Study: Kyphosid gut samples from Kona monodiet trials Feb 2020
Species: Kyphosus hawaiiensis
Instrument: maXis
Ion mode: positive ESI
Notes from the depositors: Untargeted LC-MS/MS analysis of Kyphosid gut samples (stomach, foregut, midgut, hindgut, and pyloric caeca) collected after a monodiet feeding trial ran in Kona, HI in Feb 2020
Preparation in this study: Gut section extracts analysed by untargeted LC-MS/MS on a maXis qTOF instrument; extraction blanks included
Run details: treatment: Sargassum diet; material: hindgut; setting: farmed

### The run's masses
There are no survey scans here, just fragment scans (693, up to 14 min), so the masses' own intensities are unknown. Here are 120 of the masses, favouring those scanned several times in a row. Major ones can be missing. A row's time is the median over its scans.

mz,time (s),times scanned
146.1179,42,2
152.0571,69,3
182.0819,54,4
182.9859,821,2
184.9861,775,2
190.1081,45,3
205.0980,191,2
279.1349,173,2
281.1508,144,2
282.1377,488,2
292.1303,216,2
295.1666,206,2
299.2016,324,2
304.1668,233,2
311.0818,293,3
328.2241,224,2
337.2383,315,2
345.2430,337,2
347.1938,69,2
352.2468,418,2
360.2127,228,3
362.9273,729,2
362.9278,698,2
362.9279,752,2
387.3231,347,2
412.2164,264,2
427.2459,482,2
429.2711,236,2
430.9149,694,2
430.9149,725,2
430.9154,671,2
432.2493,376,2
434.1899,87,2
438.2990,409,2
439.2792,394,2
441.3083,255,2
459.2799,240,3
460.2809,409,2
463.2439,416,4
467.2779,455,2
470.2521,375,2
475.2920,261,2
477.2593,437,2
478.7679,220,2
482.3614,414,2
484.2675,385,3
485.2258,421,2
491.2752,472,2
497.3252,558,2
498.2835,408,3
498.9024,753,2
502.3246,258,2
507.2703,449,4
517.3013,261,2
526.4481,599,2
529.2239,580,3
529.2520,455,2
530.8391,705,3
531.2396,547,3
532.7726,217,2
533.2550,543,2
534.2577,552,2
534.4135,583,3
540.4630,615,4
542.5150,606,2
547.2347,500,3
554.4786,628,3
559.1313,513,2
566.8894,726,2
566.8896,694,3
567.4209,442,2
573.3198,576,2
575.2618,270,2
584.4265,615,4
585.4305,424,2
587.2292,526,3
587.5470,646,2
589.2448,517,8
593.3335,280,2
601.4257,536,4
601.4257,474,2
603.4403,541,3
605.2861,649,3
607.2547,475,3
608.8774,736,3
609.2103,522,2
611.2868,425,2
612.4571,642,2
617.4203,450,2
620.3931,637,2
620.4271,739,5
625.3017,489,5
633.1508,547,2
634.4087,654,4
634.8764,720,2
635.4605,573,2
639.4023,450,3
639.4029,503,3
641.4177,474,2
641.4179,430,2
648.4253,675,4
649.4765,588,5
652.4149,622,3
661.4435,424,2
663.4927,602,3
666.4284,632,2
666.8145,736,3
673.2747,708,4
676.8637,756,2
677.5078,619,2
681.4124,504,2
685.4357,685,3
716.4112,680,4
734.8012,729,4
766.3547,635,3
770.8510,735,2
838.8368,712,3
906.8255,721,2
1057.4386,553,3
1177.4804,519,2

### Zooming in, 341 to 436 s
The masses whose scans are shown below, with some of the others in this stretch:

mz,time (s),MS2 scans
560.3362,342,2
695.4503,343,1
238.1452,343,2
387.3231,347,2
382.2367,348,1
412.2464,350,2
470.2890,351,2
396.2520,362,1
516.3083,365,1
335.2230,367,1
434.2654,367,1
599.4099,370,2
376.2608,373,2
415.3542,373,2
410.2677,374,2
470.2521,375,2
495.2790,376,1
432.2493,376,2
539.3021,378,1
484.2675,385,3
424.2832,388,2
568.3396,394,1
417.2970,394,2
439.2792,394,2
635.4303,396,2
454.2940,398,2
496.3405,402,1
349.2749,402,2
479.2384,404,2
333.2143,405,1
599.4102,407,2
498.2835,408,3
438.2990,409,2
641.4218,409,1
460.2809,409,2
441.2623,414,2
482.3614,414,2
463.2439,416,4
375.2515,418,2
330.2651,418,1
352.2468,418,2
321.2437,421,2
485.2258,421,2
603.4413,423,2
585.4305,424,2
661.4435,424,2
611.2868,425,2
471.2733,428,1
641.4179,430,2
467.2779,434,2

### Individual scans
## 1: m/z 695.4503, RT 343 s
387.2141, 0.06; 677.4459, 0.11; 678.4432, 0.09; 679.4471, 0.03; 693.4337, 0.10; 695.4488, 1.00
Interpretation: Best ion formula, uncertain: C40H64NaO8+.

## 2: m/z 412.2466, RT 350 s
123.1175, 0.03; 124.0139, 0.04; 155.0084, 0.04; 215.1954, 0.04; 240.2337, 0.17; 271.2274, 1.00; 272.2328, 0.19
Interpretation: [M+H]+ of LPE 13:0, C18H38NO7P (rule-based lipid annotation). Branching and the place of the chain on the backbone are not determined.
Peak formulas, by exact mass: 271.2274 C16H31O3+

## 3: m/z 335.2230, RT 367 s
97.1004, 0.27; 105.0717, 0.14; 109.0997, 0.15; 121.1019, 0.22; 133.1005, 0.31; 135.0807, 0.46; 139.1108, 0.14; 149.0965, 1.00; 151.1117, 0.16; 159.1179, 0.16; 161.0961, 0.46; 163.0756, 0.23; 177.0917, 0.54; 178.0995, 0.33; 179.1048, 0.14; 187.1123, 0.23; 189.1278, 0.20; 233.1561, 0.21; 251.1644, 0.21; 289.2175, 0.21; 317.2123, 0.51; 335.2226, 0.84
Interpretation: Composition C20H31O4+; not identified further. (p = 1.00).
Peak formulas, by exact mass: 97.1004 C7H13+ | 121.1019 C9H13+ | 133.1005 C10H13+ | 135.0807 C9H11O+ | 139.1108 C9H15O+ | 149.0965 C10H13O+ | 151.1117 C10H15O+ | 161.0961 C11H13O+ | 163.0756 C10H11O2+ | 177.0917 C11H13O2+ | 178.0995 C11H14O2+• | 187.1123 C13H15O+ | 189.1278 C13H17O+ | 251.1644 C15H23O3+ | 289.2175 C19H29O2+ | 317.2123 C20H29O3+ | 335.2226 precursor

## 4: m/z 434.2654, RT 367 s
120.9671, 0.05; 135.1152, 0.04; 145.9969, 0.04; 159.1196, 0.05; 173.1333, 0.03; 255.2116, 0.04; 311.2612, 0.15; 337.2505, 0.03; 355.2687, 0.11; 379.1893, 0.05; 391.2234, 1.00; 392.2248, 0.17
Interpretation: A weak lead: LPE O-14:0, C19H42NO6P, [M+Na]+. (p = 0.55).
Peak formulas, by exact mass: 391.2234 C17H37NaO6P+

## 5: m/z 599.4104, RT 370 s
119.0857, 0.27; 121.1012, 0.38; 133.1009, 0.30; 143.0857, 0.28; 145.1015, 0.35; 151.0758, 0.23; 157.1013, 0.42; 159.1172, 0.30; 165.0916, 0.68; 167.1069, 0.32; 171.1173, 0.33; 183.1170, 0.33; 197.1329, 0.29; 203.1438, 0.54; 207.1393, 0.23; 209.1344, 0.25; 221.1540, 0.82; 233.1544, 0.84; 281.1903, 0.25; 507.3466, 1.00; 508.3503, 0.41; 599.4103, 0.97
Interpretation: Composition C40H55O4+; not identified further. (p = 0.99). Class: Prenol lipids.
Peak formulas, by exact mass: 119.0857 C9H11+ | 121.1012 C9H13+ | 133.1009 C10H13+ | 143.0857 C11H11+ | 145.1015 C11H13+ | 151.0758 C9H11O2+ | 157.1013 C12H13+ | 159.1172 C12H15+ | 165.0916 C10H13O2+ | 167.1069 C10H15O2+ | 171.1173 C13H15+ | 183.1170 C14H15+ | 197.1329 C15H17+ | 203.1438 C14H19O+ | 221.1540 C14H21O2+ | 233.1544 C15H21O2+ | 281.1903 C20H25O+ | 507.3466 C33H47O4+ | 599.4103 precursor

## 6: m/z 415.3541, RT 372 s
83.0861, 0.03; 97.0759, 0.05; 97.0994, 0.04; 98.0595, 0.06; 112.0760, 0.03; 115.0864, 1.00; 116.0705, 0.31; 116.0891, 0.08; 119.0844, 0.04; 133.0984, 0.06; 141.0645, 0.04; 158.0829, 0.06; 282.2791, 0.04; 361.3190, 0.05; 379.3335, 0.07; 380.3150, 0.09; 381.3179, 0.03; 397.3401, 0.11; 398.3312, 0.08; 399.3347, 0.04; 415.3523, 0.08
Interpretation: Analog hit: a known compound | CCCCCCCCCCCCCCCCCC(=O)NC(CCCN)C(=O)O | [M+H]+ | delta +15.9949 | +O. Ion C23H47N2O4+, neutral C23H46N2O4. Suggests an extra oxygen (hydroxylated or oxidized form). The formula is firmer than the structure.
Peak formulas, by exact mass: 83.0861 C6H11+ | 97.0759 C5H9N2+ | 98.0595 C5H8NO+ | 115.0864 C5H11N2O+ | 116.0705 C5H10NO2+ | 282.2791 C18H36NO+ | 379.3335 C23H43N2O2+ | 415.3523 precursor

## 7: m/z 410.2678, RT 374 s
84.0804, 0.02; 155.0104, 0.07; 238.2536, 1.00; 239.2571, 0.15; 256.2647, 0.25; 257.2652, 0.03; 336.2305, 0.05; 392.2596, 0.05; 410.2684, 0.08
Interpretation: [M+H]+ of LPE O-14:1, C19H40NO6P. (p = 0.93).
Peak formulas, by exact mass: 155.0104 C3H8O5P+ | 238.2536 C16H32N+ | 256.2647 C16H34NO+ | 336.2305 C16H35NO4P+ | 410.2684 precursor

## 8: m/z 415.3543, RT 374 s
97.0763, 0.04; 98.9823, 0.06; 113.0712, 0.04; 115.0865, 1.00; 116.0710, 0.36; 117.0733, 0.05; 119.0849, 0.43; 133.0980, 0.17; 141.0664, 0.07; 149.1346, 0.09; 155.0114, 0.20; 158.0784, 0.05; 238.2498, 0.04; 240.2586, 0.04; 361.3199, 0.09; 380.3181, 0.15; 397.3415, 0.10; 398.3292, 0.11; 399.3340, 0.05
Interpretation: Likely formula C23H46N2O4 ([M+H]+, ion C23H47N2O4+). (p = 0.94).
Ranked candidates for C23H46N2O4 [M+H]+: 3-hydroxyoctadecanoyl ornithine, CCCCCCCCCCCCCCCC(O)CC(=O)NC(CCCN)C(=O)O 0.20 | not listed 0.80
Peak formulas, by exact mass: 113.0712 C5H9N2O+ | 115.0865 C5H11N2O+ | 116.0710 C5H10NO2+ | 119.0849 C9H11+ | 133.0980 C5H13N2O2+ | 141.0664 C6H9N2O2+ | 361.3199 C23H41N2O+ | 397.3415 C23H45N2O3+

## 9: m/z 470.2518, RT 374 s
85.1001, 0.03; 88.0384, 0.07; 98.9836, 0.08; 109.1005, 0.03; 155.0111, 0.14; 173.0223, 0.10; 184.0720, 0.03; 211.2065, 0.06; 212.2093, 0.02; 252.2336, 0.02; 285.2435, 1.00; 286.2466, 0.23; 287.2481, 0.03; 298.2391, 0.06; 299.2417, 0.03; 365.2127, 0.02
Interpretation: Composition C20H41NO9P+; not identified further. (p = 0.99).
Peak formulas, by exact mass: 88.0384 C3H6NO2+ | 98.9836 H4O4P+ | 155.0111 C3H8O5P+ | 211.2065 C14H27O+ | 285.2435 C17H33O3+ | 298.2391 C17H32NO3+

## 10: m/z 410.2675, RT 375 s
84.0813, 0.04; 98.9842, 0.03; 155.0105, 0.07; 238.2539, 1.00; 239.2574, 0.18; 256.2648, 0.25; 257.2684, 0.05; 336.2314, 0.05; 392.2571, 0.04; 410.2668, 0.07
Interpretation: [M+H]+ of LPE O-14:1, C19H40NO6P. (p = 0.93).
Peak formulas, by exact mass: 84.0813 C5H10N+ | 155.0105 C3H8O5P+ | 238.2539 C16H32N+ | 256.2648 C16H34NO+ | 336.2314 C16H35NO4P+ | 392.2571 C19H39NO5P+ | 410.2668 precursor

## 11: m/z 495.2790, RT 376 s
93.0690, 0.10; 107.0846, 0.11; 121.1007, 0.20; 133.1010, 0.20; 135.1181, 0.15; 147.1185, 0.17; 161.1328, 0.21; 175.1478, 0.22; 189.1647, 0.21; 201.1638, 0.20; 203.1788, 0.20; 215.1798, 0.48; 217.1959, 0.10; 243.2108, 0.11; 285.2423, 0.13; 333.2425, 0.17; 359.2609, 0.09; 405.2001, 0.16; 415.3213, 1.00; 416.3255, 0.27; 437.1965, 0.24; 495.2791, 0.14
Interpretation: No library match. No confident formula. Precursor loses SO3 to 415.3213. By mass alone: 161.1328 C12H17+, 133.1010 C10H13+, 121.1007 C9H13+, 107.0846 C8H11+.

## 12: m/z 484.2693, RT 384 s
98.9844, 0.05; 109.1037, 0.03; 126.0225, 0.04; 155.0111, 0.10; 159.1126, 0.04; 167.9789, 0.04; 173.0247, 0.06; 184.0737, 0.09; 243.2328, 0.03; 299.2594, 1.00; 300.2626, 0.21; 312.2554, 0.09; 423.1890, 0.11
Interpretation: Composition C21H43NO9P+; not identified further. (p = 1.00).
Peak formulas, by exact mass: 98.9844 H4O4P+ | 155.0111 C3H8O5P+ | 184.0737 C5H15NO4P+ | 299.2594 C18H35O3+

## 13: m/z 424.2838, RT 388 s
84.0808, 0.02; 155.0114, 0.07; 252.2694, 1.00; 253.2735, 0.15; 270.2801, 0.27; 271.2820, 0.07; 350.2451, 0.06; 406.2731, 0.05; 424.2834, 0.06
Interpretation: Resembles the [M+H]+ spectrum of LPE O-16:1 (m/z 438.2979); the precursor differs by -CH2. Likely C20H42NO6P, observed as [M+H]+. Suggests one CH2 fewer (demethylated form or lower homolog). Treat the relationship as a lead only.
Peak formulas, by exact mass: 84.0808 C5H10N+ | 155.0114 C3H8O5P+ | 252.2694 C17H34N+ | 270.2801 C17H36NO+ | 350.2451 C17H37NO4P+ | 406.2731 C20H41NO5P+ | 424.2834 precursor

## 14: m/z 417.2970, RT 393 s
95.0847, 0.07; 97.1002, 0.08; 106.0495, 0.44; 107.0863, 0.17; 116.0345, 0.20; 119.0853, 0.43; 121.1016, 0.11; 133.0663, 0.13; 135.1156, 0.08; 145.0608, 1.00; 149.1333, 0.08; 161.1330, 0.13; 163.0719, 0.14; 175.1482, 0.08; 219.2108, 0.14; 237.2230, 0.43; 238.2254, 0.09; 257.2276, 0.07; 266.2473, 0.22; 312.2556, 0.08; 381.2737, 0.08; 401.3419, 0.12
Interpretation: Likely formula C21H40N2O6 ([M+H]+, ion C21H41N2O6+). (p = 0.94).
Ranked candidates for C21H40N2O6 [M+H]+: CCCCCCCCCCCCCC(O)CC(=O)NCC(=O)NC(CO)C(=O)O (in silico) 0.13 | CC(C)CCCCCCCCCCC(O)CC(=O)NCC(=O)NC(CO)C(=O)O (in silico) 0.07 | not listed 0.80
Peak formulas, by exact mass: 95.0847 C7H11+ | 97.1002 C7H13+ | 106.0495 C3H8NO3+ | 107.0863 C8H11+ | 116.0345 C4H6NO3+ | 119.0853 C9H11+ | 121.1016 C9H13+ | 145.0608 C5H9N2O3+ | 149.1333 C11H17+ | 161.1330 C12H17+ | 163.0719 C5H11N2O4+ | 175.1482 C13H19+ | 219.2108 C16H27+ | 257.2276 C19H29+ | 266.2473 C17H32NO+ | 381.2737 C21H37N2O4+

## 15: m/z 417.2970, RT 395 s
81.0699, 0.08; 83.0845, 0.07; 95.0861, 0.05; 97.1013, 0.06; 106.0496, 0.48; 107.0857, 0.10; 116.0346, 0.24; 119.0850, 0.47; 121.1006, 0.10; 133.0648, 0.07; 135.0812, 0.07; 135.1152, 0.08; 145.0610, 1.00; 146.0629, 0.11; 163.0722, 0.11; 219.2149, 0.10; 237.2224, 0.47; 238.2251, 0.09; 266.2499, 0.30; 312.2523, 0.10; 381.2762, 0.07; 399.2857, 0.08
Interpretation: Likely formula C21H40N2O6 ([M+H]+, ion C21H41N2O6+). (p = 0.95). Class: Carboxylic acids and derivatives.
Ranked candidates for C21H40N2O6 [M+H]+: CCCCCCCCCCCCCC(O)CC(=O)NCC(=O)NC(CO)C(=O)O (in silico) 0.15 | CC(C)CCCCCCCCCCC(O)CC(=O)NCC(=O)NC(CO)C(=O)O (in silico) 0.06 | not listed 0.79
Peak formulas, by exact mass: 81.0699 C6H9+ | 95.0861 C7H11+ | 97.1013 C7H13+ | 106.0496 C3H8NO3+ | 107.0857 C8H11+ | 116.0346 C4H6NO3+ | 119.0850 C9H11+ | 121.1006 C9H13+ | 133.0648 C9H9O+ | 135.0812 C9H11O+ | 145.0610 C5H9N2O3+ | 163.0722 C5H11N2O4+ | 237.2224 C16H29O+ | 312.2523 C18H34NO3+ | 381.2762 C21H37N2O4+ | 399.2857 C21H39N2O5+

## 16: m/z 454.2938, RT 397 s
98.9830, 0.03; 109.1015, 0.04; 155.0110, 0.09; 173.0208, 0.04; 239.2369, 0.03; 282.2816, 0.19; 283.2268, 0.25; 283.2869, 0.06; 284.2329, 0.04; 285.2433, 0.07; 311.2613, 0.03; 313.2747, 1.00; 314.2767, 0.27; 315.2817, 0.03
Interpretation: [M+H]+ of LPE 16:0, C21H44NO7P (rule-based lipid annotation).
Peak formulas, by exact mass: 109.1015 C8H13+ | 155.0110 C3H8O5P+ | 283.2268 C17H31O3+ | 285.2433 C17H33O3+ | 313.2747 C19H37O3+

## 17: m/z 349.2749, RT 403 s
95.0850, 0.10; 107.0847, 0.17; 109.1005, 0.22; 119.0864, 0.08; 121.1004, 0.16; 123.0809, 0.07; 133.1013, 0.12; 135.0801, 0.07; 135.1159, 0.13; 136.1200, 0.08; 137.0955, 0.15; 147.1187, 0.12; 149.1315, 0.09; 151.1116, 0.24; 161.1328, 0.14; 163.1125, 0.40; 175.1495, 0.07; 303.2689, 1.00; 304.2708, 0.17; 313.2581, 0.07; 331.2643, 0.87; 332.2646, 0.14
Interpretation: Composition C22H37O3+; not identified further. (p = 1.00).
Ranked candidates for C22H36O3 [M+H]+: CC=Cc1oc(CCCCCCCCCCCCC(=O)O)c(C)c1C (in silico) 0.06 | CCCC=Cc1oc(CCCCCCCCCCC(=O)O)c(C)c1C 0.06 | not listed 0.88
Peak formulas, by exact mass: 95.0850 C7H11+ | 107.0847 C8H11+ | 109.1005 C8H13+ | 119.0864 C9H11+ | 121.1004 C9H13+ | 123.0809 C8H11O+ | 133.1013 C10H13+ | 135.0801 C9H11O+ | 135.1159 C10H15+ | 137.0955 C9H13O+ | 151.1116 C10H15O+ | 161.1328 C12H17+ | 163.1125 C11H15O+ | 303.2689 C21H35O+ | 331.2643 C22H35O2+

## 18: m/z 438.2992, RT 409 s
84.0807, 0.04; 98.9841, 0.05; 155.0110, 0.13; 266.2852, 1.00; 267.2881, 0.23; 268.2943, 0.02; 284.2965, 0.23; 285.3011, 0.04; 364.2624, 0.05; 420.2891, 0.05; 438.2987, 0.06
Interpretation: LPE O-16:1, C21H44NO6P, [M+H]+ (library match).
Peak formulas, by exact mass: 84.0807 C5H10N+ | 98.9841 H4O4P+ | 155.0110 C3H8O5P+ | 266.2852 C18H36N+ | 364.2624 C18H39NO4P+ | 420.2891 C21H43NO5P+ | 438.2987 precursor

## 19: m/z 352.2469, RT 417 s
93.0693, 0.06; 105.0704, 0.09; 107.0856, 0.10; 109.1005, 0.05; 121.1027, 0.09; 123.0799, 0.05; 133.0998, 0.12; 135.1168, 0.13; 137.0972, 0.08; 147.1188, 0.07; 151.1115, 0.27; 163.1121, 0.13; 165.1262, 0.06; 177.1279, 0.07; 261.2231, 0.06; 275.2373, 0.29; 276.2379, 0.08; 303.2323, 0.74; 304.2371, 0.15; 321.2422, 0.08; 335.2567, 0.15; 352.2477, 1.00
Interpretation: Composition C18H35NNaO4+; not identified further. Another ion of the same compound would help confirm this.

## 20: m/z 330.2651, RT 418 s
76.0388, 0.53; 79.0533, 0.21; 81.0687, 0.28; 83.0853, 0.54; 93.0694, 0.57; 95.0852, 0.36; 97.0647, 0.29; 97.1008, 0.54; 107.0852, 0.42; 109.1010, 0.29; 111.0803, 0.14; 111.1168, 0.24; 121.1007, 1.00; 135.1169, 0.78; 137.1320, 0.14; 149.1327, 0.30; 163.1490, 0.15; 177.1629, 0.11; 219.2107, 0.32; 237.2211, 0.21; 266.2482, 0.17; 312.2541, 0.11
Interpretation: Likely formula C18H35NO4 ([M+H]+, ion C18H36NO4+). (p = 0.99).
Peak formulas, by exact mass: 76.0388 C2H6NO2+ | 79.0533 C6H7+ | 83.0853 C6H11+ | 93.0694 C7H9+ | 95.0852 C7H11+ | 97.0647 C6H9O+ | 97.1008 C7H13+ | 107.0852 C8H11+ | 109.1010 C8H13+ | 111.0803 C7H11O+ | 111.1168 C8H15+ | 121.1007 C9H13+ | 135.1169 C10H15+ | 137.1320 C10H17+ | 149.1327 C11H17+ | 163.1490 C12H19+ | 177.1629 C13H21+ | 219.2107 C16H27+ | 237.2211 C16H29O+ | 266.2482 C17H32NO+ | 312.2541 C18H34NO3+

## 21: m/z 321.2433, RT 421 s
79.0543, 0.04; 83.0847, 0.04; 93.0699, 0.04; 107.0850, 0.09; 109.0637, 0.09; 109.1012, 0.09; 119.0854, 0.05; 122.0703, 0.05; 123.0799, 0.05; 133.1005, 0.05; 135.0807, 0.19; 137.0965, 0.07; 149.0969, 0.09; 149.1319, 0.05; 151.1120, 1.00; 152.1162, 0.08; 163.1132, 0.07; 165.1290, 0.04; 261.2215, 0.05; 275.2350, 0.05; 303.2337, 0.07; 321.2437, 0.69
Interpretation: Composition C20H33O3+; not identified further. (p = 0.99).
Peak formulas, by exact mass: 107.0850 C8H11+ | 109.1012 C8H13+ | 119.0854 C9H11+ | 123.0799 C8H11O+ | 133.1005 C10H13+ | 135.0807 C9H11O+ | 137.0965 C9H13O+ | 149.0969 C10H13O+ | 149.1319 C11H17+ | 151.1120 C10H15O+ | 261.2215 C18H29O+ | 321.2437 precursor

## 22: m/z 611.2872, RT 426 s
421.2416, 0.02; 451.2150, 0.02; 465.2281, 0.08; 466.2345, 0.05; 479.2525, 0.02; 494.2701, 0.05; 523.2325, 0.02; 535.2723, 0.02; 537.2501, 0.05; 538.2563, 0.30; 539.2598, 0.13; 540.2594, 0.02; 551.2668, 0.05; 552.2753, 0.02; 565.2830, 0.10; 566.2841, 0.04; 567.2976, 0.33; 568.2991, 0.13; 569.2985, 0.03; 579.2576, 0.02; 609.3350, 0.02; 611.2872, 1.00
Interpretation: Likely formula C35H38N4O6 ([M+H]+, ion C35H39N4O6+). (p = 0.96).
Peak formulas, by exact mass: 465.2281 C29H29N4O2+ | 466.2345 C26H32N3O5+ | 479.2525 C28H35N2O5+ | 494.2701 C33H36NO3+ | 523.2325 C31H31N4O4+ | 535.2723 C33H35N4O3+ | 537.2501 C32H33N4O4+ | 538.2563 C34H36NO5+ | 551.2668 C33H35N4O4+ | 565.2830 C34H37N4O4+ | 567.2976 C34H39N4O4+ | 579.2576 C34H35N4O5+ | 611.2872 precursor

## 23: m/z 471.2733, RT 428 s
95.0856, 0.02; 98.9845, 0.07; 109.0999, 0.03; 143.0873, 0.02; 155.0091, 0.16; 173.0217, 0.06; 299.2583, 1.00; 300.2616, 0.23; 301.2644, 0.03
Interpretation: [M+H]+ of LPG 15:0, C21H43O9P. (p = 0.96).
Peak formulas, by exact mass: 98.9845 H4O4P+ | 173.0217 C3H10O6P+ | 299.2583 C18H35O3+

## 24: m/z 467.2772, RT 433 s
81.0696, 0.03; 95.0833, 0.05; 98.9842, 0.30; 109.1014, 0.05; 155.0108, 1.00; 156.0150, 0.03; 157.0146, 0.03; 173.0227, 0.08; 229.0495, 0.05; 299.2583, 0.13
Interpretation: Likely formula C22H43O8P ([M+H]+, ion C22H44O8P+). (p = 0.92).
Peak formulas, by exact mass: 98.9842 H4O4P+ | 109.1014 C8H13+ | 155.0108 C3H8O5P+ | 299.2583 C18H35O3+

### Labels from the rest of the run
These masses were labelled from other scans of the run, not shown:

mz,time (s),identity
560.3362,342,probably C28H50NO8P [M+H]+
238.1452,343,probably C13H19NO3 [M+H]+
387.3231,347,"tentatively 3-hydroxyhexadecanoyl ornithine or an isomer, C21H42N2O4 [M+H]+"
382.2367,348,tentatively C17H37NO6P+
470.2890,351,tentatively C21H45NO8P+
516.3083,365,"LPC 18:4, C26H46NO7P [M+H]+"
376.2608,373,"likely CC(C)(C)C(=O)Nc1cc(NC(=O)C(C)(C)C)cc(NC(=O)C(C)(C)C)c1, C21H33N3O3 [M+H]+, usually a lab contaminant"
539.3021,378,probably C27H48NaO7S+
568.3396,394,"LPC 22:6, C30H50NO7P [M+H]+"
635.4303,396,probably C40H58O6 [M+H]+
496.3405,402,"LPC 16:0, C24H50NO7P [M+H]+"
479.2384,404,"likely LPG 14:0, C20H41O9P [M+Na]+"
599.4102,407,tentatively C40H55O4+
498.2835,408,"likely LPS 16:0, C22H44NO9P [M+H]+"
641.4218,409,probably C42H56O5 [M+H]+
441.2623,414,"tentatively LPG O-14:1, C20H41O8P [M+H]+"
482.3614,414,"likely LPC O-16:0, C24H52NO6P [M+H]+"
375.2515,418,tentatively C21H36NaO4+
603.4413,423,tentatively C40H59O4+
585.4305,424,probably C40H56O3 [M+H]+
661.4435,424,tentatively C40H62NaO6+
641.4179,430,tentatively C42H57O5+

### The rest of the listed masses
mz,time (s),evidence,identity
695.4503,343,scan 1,tentatively C40H64NaO8+
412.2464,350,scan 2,"LPE 13:0, C18H38NO7P [M+H]+"
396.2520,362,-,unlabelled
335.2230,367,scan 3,C20H31O4+
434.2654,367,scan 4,"tentatively LPE O-14:0, C19H42NO6P [M+Na]+"
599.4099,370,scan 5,C40H55O4+
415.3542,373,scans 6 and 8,probably C23H46N2O4 [M+H]+
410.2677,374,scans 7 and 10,"LPE O-14:1, C19H40NO6P [M+H]+"
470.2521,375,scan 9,C20H41NO9P+
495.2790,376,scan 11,unlabelled
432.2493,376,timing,probably [M+Na]+ of the molecule that gives 410.2677 (LPE O-14:1)
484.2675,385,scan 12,C21H43NO9P+
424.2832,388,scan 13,probably C20H42NO6P [M+H]+
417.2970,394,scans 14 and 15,probably C21H40N2O6 [M+H]+
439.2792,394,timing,probably [M+Na]+ of the molecule that gives 417.2970 (C21H40N2O6)
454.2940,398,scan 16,"LPE 16:0, C21H44NO7P [M+H]+"
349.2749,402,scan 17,C22H37O3+
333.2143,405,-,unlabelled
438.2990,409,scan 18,"putatively LPE O-16:1, C21H44NO6P [M+H]+"
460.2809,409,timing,probably [M+Na]+ of the molecule that gives 438.2990 (putatively LPE O-16:1)
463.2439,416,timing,probably [M+Na]+ of the molecule that gives 441.2623 (tentatively LPG O-14:1)
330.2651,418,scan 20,probably C18H35NO4 [M+H]+
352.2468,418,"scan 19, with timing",probably [M+Na]+ of the molecule that gives 330.2651 (C18H35NO4)
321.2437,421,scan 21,C20H33O3+
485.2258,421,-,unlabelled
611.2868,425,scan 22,probably C35H38N4O6 [M+H]+
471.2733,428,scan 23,"LPG 15:0, C21H43O9P [M+H]+"
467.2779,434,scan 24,probably C22H43O8P [M+H]+

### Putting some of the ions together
- At 374 s, 2 masses probably come from one molecule, LPE O-14:1 (C19H40NO6P): 410.2677 [M+H]+ and 432.2493 [M+Na]+.
- At 394 s, 2 masses probably come from one molecule, C21H40N2O6: 417.2970 [M+H]+ and 439.2792 [M+Na]+.
- At 409 s, 2 masses probably come from one molecule, putatively LPE O-16:1 (C21H44NO6P): 438.2990 [M+H]+ and 460.2809 [M+Na]+.
- At 414 s, 2 masses probably come from one molecule, tentatively LPG O-14:1 (C20H41O8P): 441.2623 [M+H]+ and 463.2439 [M+Na]+.
- At 418 s, 2 masses probably come from one molecule, C18H35NO4: 330.2651 [M+H]+ and 352.2468 [M+Na]+.